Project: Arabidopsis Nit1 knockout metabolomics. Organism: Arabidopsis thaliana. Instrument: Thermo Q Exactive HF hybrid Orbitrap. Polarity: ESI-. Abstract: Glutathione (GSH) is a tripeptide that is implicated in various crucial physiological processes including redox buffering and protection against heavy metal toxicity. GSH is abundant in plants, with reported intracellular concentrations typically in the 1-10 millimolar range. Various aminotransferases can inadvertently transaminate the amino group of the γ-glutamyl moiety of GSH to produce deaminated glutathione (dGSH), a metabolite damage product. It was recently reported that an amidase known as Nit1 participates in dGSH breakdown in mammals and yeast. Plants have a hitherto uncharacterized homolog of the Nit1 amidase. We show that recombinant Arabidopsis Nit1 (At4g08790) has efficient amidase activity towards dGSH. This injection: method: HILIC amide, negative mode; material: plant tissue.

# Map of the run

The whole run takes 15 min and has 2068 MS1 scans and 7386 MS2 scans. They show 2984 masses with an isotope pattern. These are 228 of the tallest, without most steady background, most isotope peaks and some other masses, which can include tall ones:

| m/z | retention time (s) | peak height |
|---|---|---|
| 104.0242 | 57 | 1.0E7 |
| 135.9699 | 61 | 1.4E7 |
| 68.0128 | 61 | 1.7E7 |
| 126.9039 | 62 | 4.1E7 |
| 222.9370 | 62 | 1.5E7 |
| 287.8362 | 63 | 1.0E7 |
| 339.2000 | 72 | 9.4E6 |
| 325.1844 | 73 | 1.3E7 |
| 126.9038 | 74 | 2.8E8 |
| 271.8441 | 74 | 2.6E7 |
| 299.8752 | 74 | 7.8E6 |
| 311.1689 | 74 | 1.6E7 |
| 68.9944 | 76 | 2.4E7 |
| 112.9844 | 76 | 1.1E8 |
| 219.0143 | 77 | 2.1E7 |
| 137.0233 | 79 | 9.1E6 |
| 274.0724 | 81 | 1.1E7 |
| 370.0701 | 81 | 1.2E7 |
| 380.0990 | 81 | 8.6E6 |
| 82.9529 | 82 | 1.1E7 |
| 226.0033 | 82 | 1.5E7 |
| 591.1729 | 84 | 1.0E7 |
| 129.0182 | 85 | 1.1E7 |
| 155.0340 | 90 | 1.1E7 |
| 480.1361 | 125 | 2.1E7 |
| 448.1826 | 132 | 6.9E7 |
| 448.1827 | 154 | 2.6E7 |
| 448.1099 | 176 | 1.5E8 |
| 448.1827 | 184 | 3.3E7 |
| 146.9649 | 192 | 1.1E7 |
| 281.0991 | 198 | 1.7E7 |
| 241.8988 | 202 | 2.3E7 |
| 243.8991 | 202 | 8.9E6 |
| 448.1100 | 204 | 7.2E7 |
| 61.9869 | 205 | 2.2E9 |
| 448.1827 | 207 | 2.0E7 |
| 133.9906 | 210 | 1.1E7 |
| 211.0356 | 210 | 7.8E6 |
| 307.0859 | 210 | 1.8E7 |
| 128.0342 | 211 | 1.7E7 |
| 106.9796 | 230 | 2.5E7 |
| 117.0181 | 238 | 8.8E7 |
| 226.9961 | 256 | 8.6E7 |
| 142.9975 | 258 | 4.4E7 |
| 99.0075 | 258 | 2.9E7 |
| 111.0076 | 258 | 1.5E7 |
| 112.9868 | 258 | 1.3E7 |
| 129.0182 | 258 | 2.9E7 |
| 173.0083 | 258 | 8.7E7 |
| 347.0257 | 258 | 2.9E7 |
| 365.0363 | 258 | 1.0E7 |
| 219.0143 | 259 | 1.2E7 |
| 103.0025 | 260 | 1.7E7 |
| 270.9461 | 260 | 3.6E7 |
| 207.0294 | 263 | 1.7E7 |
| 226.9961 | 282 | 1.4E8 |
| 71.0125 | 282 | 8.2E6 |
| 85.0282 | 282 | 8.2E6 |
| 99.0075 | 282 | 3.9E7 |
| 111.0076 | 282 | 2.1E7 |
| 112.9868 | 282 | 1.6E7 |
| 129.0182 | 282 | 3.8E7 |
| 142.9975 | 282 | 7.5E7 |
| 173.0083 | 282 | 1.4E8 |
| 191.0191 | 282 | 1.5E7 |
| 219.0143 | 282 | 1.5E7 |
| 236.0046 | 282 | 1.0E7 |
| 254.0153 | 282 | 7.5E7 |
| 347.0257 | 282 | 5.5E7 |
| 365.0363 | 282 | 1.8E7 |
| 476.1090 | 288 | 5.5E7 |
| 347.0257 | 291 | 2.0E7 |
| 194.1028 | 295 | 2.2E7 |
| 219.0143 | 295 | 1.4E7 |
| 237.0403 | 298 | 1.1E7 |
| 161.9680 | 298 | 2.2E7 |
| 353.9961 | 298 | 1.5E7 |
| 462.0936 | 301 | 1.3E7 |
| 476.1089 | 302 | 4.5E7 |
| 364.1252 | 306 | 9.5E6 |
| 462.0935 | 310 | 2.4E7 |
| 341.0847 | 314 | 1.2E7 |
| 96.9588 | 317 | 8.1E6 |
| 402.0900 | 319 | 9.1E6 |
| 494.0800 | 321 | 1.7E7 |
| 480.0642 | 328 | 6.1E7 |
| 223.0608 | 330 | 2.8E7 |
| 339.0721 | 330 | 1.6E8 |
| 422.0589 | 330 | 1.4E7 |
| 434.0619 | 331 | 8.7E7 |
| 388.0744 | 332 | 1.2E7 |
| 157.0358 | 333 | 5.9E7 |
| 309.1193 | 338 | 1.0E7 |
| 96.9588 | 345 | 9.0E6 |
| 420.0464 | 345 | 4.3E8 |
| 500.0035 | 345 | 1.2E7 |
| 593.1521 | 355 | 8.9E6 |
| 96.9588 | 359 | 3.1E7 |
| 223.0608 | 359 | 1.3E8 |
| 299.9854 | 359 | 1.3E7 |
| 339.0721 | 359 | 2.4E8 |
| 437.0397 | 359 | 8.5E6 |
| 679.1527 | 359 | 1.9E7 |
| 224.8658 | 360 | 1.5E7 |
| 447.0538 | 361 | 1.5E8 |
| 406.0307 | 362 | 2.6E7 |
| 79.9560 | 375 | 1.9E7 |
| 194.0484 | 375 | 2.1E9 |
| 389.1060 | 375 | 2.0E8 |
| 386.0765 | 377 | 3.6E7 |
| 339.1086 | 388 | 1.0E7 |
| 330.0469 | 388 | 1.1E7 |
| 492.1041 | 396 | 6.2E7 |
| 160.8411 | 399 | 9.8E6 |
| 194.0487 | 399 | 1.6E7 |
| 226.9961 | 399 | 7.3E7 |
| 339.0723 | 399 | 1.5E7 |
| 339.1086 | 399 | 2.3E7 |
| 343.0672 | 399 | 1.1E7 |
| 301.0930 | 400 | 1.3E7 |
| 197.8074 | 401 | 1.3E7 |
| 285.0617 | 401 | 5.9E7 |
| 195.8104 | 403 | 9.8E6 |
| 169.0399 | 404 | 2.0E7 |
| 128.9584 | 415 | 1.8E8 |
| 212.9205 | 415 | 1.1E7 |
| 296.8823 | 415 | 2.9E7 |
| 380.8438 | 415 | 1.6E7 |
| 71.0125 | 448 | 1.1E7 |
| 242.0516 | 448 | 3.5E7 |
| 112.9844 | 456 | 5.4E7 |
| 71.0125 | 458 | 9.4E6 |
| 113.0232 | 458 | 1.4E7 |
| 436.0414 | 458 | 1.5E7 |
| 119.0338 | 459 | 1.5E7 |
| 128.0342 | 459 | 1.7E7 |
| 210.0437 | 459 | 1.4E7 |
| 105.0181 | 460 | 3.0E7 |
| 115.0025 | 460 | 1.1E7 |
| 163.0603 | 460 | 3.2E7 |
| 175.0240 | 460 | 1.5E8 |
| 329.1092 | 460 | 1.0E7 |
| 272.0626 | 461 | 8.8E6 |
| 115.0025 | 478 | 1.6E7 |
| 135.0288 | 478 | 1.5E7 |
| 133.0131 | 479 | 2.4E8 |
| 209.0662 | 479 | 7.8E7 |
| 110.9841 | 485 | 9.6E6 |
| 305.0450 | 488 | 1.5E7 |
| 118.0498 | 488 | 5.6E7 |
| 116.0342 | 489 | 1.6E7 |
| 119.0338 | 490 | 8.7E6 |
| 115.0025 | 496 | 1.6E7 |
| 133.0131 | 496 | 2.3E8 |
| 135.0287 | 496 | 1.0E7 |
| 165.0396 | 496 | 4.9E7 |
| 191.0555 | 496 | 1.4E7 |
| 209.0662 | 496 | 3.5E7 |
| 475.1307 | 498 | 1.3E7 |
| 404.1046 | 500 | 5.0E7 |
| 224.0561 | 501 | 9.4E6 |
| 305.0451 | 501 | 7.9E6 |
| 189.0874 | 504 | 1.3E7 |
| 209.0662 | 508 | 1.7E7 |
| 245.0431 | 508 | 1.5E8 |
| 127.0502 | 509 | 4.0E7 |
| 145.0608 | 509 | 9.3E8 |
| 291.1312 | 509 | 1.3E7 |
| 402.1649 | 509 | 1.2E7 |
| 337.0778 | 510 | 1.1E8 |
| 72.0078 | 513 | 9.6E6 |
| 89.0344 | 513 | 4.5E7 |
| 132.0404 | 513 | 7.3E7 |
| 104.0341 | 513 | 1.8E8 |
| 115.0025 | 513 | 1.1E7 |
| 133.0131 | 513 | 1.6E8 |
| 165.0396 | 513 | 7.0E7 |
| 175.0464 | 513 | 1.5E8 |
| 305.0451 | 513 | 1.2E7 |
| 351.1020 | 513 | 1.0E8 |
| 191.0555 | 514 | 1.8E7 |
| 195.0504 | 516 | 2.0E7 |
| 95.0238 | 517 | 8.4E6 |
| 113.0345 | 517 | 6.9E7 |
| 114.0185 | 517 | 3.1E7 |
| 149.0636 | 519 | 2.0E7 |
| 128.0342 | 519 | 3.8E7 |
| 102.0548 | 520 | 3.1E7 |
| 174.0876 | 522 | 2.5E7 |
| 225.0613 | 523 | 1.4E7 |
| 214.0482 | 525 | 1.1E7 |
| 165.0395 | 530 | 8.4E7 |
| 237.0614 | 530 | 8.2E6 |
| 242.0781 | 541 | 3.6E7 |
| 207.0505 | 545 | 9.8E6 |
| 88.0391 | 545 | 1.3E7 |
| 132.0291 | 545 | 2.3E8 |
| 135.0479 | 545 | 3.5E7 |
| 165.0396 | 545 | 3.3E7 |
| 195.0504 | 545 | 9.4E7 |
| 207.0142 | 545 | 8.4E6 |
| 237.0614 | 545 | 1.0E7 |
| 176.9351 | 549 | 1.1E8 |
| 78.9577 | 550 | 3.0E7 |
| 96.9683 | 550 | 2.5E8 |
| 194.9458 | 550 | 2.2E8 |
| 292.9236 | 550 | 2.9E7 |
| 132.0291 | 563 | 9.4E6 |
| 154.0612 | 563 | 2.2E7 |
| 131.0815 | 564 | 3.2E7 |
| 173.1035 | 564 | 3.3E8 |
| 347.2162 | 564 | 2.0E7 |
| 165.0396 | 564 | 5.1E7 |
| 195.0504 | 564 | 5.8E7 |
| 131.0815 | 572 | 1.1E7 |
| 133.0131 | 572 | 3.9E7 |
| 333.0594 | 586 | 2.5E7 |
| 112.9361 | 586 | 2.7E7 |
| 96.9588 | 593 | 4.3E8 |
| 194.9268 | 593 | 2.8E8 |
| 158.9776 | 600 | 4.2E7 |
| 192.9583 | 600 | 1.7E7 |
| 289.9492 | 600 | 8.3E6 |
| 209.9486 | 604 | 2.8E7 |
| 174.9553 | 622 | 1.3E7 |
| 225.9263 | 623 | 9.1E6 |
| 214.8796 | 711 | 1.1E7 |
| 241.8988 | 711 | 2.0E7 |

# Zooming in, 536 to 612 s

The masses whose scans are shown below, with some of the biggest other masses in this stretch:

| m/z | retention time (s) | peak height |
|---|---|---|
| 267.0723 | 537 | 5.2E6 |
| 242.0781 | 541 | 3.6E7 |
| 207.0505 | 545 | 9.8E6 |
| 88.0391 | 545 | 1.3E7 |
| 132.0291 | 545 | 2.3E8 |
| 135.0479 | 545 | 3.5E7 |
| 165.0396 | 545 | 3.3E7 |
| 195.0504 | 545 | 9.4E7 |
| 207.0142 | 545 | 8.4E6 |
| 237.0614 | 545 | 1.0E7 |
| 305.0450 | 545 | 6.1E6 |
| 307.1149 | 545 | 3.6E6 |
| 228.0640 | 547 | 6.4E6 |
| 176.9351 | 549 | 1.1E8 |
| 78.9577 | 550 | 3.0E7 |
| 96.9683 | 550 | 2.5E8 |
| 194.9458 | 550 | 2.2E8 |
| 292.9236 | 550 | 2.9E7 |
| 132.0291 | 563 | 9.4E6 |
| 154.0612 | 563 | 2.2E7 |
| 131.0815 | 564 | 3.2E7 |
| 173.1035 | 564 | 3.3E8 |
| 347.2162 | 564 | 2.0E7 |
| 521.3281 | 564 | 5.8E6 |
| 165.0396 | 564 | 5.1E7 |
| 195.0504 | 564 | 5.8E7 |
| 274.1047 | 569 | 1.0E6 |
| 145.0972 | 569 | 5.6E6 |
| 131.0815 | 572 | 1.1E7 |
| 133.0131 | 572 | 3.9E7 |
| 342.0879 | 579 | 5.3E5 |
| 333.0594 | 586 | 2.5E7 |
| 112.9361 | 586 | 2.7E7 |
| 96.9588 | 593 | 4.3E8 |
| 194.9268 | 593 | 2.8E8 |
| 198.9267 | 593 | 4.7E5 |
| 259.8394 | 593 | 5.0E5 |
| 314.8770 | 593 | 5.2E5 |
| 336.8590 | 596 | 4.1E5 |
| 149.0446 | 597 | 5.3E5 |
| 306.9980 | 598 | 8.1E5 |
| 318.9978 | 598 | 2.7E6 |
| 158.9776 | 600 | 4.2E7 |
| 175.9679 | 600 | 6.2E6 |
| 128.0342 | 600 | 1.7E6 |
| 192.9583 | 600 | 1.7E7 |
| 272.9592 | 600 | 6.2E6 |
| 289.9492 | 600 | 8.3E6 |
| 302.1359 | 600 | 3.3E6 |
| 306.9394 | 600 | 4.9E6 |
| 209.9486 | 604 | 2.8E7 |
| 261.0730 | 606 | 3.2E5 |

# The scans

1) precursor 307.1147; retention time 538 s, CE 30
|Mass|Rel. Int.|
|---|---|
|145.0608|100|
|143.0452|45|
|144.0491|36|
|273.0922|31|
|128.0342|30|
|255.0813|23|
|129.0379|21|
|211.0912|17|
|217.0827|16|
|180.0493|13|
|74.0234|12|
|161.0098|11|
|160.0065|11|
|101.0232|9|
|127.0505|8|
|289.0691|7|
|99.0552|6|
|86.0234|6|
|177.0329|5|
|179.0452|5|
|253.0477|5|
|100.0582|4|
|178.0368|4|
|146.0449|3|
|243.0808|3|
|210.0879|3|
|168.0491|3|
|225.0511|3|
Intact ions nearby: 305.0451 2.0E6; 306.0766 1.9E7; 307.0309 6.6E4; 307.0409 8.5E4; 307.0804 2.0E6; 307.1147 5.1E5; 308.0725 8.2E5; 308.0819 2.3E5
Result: C11H19N2O8-; most likely C11H20N2O8 as [M-H]-. No structure assigned.
Assigned peaks: m/z 255.0813 C7H15N2O8- (loss of C4H4) | m/z 211.0912 C6H15N2O6- (loss of C5H4O2) | m/z 180.0493 C5H10NO6- (loss of C6H9NO2) | m/z 179.0452 C8H7N2O3- | m/z 145.0608 C5H9N2O3- (loss of C6H10O5) | m/z 143.0452 C5H7N2O3- (loss of C6H12O5) | m/z 128.0342 C5H6NO3- (loss of C6H13NO5) | m/z 127.0505 C5H7N2O2- (loss of C6H12O6) | m/z 101.0232 C4H5O3- | m/z 99.0552 C4H7N2O- | m/z 86.0234 C3H4NO2- | m/z 74.0234 C2H4NO2-

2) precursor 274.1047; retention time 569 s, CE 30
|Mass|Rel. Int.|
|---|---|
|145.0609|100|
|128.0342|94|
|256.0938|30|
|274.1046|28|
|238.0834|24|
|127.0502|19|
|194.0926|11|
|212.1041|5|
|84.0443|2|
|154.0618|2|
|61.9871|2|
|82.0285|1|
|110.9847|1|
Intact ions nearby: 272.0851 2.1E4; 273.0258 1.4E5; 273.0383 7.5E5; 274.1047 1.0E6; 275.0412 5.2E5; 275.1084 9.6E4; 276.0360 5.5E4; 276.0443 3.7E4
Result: Ion formula C10H16N3O6-; adduct and structure open. Likely class: Carboxylic acids and derivatives.
Assigned peaks: m/z 274.1046 precursor | m/z 194.0926 C9H12N3O2- (loss of CH4O4) | m/z 145.0609 C5H9N2O3- (loss of C5H7NO3) | m/z 128.0342 C5H6NO3- (loss of C5H10N2O3) | m/z 127.0502 C5H7N2O2- (loss of C5H9NO4)

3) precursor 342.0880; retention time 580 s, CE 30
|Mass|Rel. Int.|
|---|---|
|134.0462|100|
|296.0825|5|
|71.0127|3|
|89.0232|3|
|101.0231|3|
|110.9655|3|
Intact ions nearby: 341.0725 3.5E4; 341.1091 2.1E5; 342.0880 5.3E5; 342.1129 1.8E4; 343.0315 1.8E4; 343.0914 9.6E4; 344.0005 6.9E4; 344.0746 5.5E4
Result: Ion formula C12H16N5O5S-; adduct and structure open.
Assigned peaks: m/z 134.0462 C5H4N5-

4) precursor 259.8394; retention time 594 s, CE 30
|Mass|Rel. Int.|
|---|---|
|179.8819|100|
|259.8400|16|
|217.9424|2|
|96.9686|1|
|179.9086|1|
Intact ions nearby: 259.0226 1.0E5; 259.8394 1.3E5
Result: Likely inorganic or metal-containing ion.

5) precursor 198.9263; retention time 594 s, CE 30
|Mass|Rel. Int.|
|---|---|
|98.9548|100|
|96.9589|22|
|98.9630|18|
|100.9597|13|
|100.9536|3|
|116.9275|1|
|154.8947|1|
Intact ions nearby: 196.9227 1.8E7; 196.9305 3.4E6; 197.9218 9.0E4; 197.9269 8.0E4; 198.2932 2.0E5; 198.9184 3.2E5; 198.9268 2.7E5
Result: Likely inorganic or metal-containing ion. The spectrum may be mixed.

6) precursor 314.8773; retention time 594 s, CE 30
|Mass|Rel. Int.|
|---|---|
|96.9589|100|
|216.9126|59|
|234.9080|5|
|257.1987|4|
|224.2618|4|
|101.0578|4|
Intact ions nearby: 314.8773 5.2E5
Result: Likely inorganic or metal-containing ion.

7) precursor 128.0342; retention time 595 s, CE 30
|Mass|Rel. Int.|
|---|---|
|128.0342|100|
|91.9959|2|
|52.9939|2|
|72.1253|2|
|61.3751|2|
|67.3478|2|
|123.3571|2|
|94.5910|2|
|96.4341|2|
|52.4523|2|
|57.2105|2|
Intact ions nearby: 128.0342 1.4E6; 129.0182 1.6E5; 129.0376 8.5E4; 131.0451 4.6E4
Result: Best ion formula, uncertain: C5H6NO3-. This scan alone may not settle the call.

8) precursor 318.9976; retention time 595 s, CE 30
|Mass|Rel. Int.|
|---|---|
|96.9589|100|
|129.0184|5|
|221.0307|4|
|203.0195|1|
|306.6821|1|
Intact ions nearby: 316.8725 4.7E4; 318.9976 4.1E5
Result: C7H11O12S-; most likely C7H12O12S as [M-H]-. No structure assigned. Likely class: Organooxygen compounds.
Candidates for C7H12O12S [M-H]-, with the chance of each: O=C(O)C(O)C(O)C(O)C(OS(=O)(=O)O)C(O)C(=O)O (in silico): 0.09 | O=C(O)C(O)C(O)C(OS(=O)(=O)O)C(O)C(O)C(=O)O (in silico): 0.06 | none of these: 0.85
Assigned peaks: m/z 129.0184 C5H5O4- (loss of C2H6O8S) | m/z 96.9589 HO4S-

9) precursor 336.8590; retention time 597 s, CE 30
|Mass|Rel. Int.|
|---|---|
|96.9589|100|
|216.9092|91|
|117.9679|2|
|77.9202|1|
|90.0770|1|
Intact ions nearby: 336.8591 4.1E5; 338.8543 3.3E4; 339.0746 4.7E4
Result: Likely inorganic or metal-containing ion.

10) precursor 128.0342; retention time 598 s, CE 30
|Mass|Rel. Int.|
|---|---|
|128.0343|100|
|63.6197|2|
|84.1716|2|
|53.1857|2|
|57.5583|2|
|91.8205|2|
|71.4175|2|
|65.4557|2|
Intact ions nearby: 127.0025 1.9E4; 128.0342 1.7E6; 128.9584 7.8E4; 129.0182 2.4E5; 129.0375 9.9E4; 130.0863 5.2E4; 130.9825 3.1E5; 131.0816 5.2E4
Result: Best ion formula, uncertain: C5H6NO3-. This scan alone may not settle the call.

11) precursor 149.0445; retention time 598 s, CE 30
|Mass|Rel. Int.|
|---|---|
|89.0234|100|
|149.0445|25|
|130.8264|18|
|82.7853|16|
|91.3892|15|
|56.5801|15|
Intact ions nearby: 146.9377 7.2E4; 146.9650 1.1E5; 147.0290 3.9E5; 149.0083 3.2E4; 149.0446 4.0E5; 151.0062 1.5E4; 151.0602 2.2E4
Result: Best ion formula, uncertain: C5H9O5-. This scan alone may not settle the call.
Assigned peaks: m/z 149.0445 precursor | m/z 89.0234 C3H5O3- (loss of C2H4O2)

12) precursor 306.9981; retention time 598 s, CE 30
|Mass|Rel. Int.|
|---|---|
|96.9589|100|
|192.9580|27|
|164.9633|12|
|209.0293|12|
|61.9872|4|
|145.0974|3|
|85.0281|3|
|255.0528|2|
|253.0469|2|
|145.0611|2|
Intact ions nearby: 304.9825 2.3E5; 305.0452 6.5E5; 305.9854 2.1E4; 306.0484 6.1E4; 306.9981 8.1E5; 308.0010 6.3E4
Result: Likely inorganic or metal-containing ion.

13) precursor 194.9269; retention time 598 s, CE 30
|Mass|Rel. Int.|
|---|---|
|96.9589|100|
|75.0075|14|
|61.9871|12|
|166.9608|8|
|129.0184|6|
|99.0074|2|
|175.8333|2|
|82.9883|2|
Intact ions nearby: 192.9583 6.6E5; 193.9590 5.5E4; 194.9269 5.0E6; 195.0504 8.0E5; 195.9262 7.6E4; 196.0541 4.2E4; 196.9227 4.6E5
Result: Likely inorganic or metal-containing ion. This scan alone may not settle the call.

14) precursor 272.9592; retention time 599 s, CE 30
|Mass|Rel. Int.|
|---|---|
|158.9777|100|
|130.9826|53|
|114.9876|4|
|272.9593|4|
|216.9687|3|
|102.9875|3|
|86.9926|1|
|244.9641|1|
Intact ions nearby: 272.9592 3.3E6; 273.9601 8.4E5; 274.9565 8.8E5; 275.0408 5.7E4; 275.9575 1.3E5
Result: Likely inorganic or metal-containing ion.

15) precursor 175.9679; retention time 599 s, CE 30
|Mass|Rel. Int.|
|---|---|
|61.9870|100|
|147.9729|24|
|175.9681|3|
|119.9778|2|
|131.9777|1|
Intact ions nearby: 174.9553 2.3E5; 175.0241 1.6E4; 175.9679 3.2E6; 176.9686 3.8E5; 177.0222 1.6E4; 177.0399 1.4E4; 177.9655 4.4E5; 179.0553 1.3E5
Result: Likely inorganic or metal-containing ion.

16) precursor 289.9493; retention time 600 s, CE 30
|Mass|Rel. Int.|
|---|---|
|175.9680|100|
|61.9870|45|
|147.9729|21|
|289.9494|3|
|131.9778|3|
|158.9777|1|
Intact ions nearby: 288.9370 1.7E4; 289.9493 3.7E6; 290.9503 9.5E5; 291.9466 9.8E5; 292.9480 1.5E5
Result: Likely inorganic or metal-containing ion.

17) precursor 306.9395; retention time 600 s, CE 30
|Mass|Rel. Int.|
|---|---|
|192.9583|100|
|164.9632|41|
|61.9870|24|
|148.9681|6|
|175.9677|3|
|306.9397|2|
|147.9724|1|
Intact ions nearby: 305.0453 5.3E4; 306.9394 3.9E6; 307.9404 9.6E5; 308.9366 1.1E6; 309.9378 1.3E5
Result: Likely inorganic or metal-containing ion.

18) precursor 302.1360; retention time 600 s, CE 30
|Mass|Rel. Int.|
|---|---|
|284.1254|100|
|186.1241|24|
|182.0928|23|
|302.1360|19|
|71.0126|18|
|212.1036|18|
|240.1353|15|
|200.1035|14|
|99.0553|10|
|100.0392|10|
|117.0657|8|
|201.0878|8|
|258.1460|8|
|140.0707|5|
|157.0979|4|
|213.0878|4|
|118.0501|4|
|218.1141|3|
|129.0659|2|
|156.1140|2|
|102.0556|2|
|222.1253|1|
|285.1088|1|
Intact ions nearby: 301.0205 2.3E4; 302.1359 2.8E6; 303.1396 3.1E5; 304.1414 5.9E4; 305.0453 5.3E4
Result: Best ion formula, uncertain: C12H20N3O6-.

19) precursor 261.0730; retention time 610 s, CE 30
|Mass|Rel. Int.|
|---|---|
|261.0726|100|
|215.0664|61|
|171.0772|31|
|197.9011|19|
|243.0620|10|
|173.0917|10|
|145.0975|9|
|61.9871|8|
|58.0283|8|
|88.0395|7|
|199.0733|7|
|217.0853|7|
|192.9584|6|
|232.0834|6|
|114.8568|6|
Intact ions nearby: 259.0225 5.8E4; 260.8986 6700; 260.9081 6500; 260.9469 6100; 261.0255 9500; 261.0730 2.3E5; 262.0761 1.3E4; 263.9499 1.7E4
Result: Ion formula C9H13N2O7-; adduct and structure open. Likely class: Carboxylic acids and derivatives.
Assigned peaks: m/z 261.0726 precursor | m/z 215.0664 C8H11N2O5- (loss of CH2O2) | m/z 173.0917 C7H13N2O3- (loss of C2O4) | m/z 171.0772 C7H11N2O3- (loss of C2H2O4) | m/z 145.0975 C6H13N2O2- (loss of C3O5) | m/z 88.0395 C3H6NO2- (loss of C6H7NO5) | m/z 58.0283 C2H4NO-

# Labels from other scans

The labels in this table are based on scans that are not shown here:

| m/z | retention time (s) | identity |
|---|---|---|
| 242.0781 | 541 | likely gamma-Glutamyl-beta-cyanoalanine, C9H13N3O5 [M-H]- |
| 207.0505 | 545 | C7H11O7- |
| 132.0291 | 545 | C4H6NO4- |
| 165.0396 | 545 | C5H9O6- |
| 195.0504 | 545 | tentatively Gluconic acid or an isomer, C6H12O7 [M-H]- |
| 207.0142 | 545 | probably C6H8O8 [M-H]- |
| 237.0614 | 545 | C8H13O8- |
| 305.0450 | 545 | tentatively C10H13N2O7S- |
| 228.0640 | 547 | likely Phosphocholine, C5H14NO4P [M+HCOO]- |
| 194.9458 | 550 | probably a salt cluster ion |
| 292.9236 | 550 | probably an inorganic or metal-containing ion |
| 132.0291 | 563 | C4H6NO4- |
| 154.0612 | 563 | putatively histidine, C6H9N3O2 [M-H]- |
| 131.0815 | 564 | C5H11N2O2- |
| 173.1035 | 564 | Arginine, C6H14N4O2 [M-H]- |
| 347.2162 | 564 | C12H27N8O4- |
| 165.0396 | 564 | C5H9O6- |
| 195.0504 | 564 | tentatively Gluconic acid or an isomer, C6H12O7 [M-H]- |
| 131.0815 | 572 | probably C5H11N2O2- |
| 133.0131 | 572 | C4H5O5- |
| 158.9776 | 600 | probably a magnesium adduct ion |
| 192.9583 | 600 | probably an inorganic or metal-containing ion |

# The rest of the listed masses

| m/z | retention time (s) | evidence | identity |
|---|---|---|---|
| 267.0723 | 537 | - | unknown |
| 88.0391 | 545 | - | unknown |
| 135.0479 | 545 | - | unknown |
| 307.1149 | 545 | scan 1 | probably C11H20N2O8 [M-H]- |
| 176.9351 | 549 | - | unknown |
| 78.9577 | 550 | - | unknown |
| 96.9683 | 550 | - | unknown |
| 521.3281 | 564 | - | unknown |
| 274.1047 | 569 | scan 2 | C10H16N3O6- |
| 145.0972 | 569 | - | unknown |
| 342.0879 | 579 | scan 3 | C12H16N5O5S- |
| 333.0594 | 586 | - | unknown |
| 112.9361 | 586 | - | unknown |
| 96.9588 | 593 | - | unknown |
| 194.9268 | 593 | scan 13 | probably an inorganic or metal-containing ion |
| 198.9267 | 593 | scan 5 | probably an inorganic or metal-containing ion |
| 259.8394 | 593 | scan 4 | probably an inorganic or metal-containing ion |
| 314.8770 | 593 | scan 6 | probably an inorganic or metal-containing ion |
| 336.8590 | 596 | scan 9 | probably an inorganic or metal-containing ion |
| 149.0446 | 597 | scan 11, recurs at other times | tentatively C5H9O5- (perhaps background, or a peak's tail) |
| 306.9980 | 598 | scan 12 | probably an inorganic or metal-containing ion |
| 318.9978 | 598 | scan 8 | probably C7H12O12S [M-H]- |
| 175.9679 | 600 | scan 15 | probably an inorganic or metal-containing ion |
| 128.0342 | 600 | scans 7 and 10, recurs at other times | tentatively C5H6NO3- (perhaps background, or a peak's tail) |
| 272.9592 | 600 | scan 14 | probably an inorganic or metal-containing ion |
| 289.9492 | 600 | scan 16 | probably an inorganic or metal-containing ion |
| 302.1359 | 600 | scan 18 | tentatively C12H20N3O6- |
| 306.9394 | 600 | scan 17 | probably an inorganic or metal-containing ion |
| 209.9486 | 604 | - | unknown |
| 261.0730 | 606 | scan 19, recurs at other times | C9H13N2O7- (perhaps background, or a peak's tail) |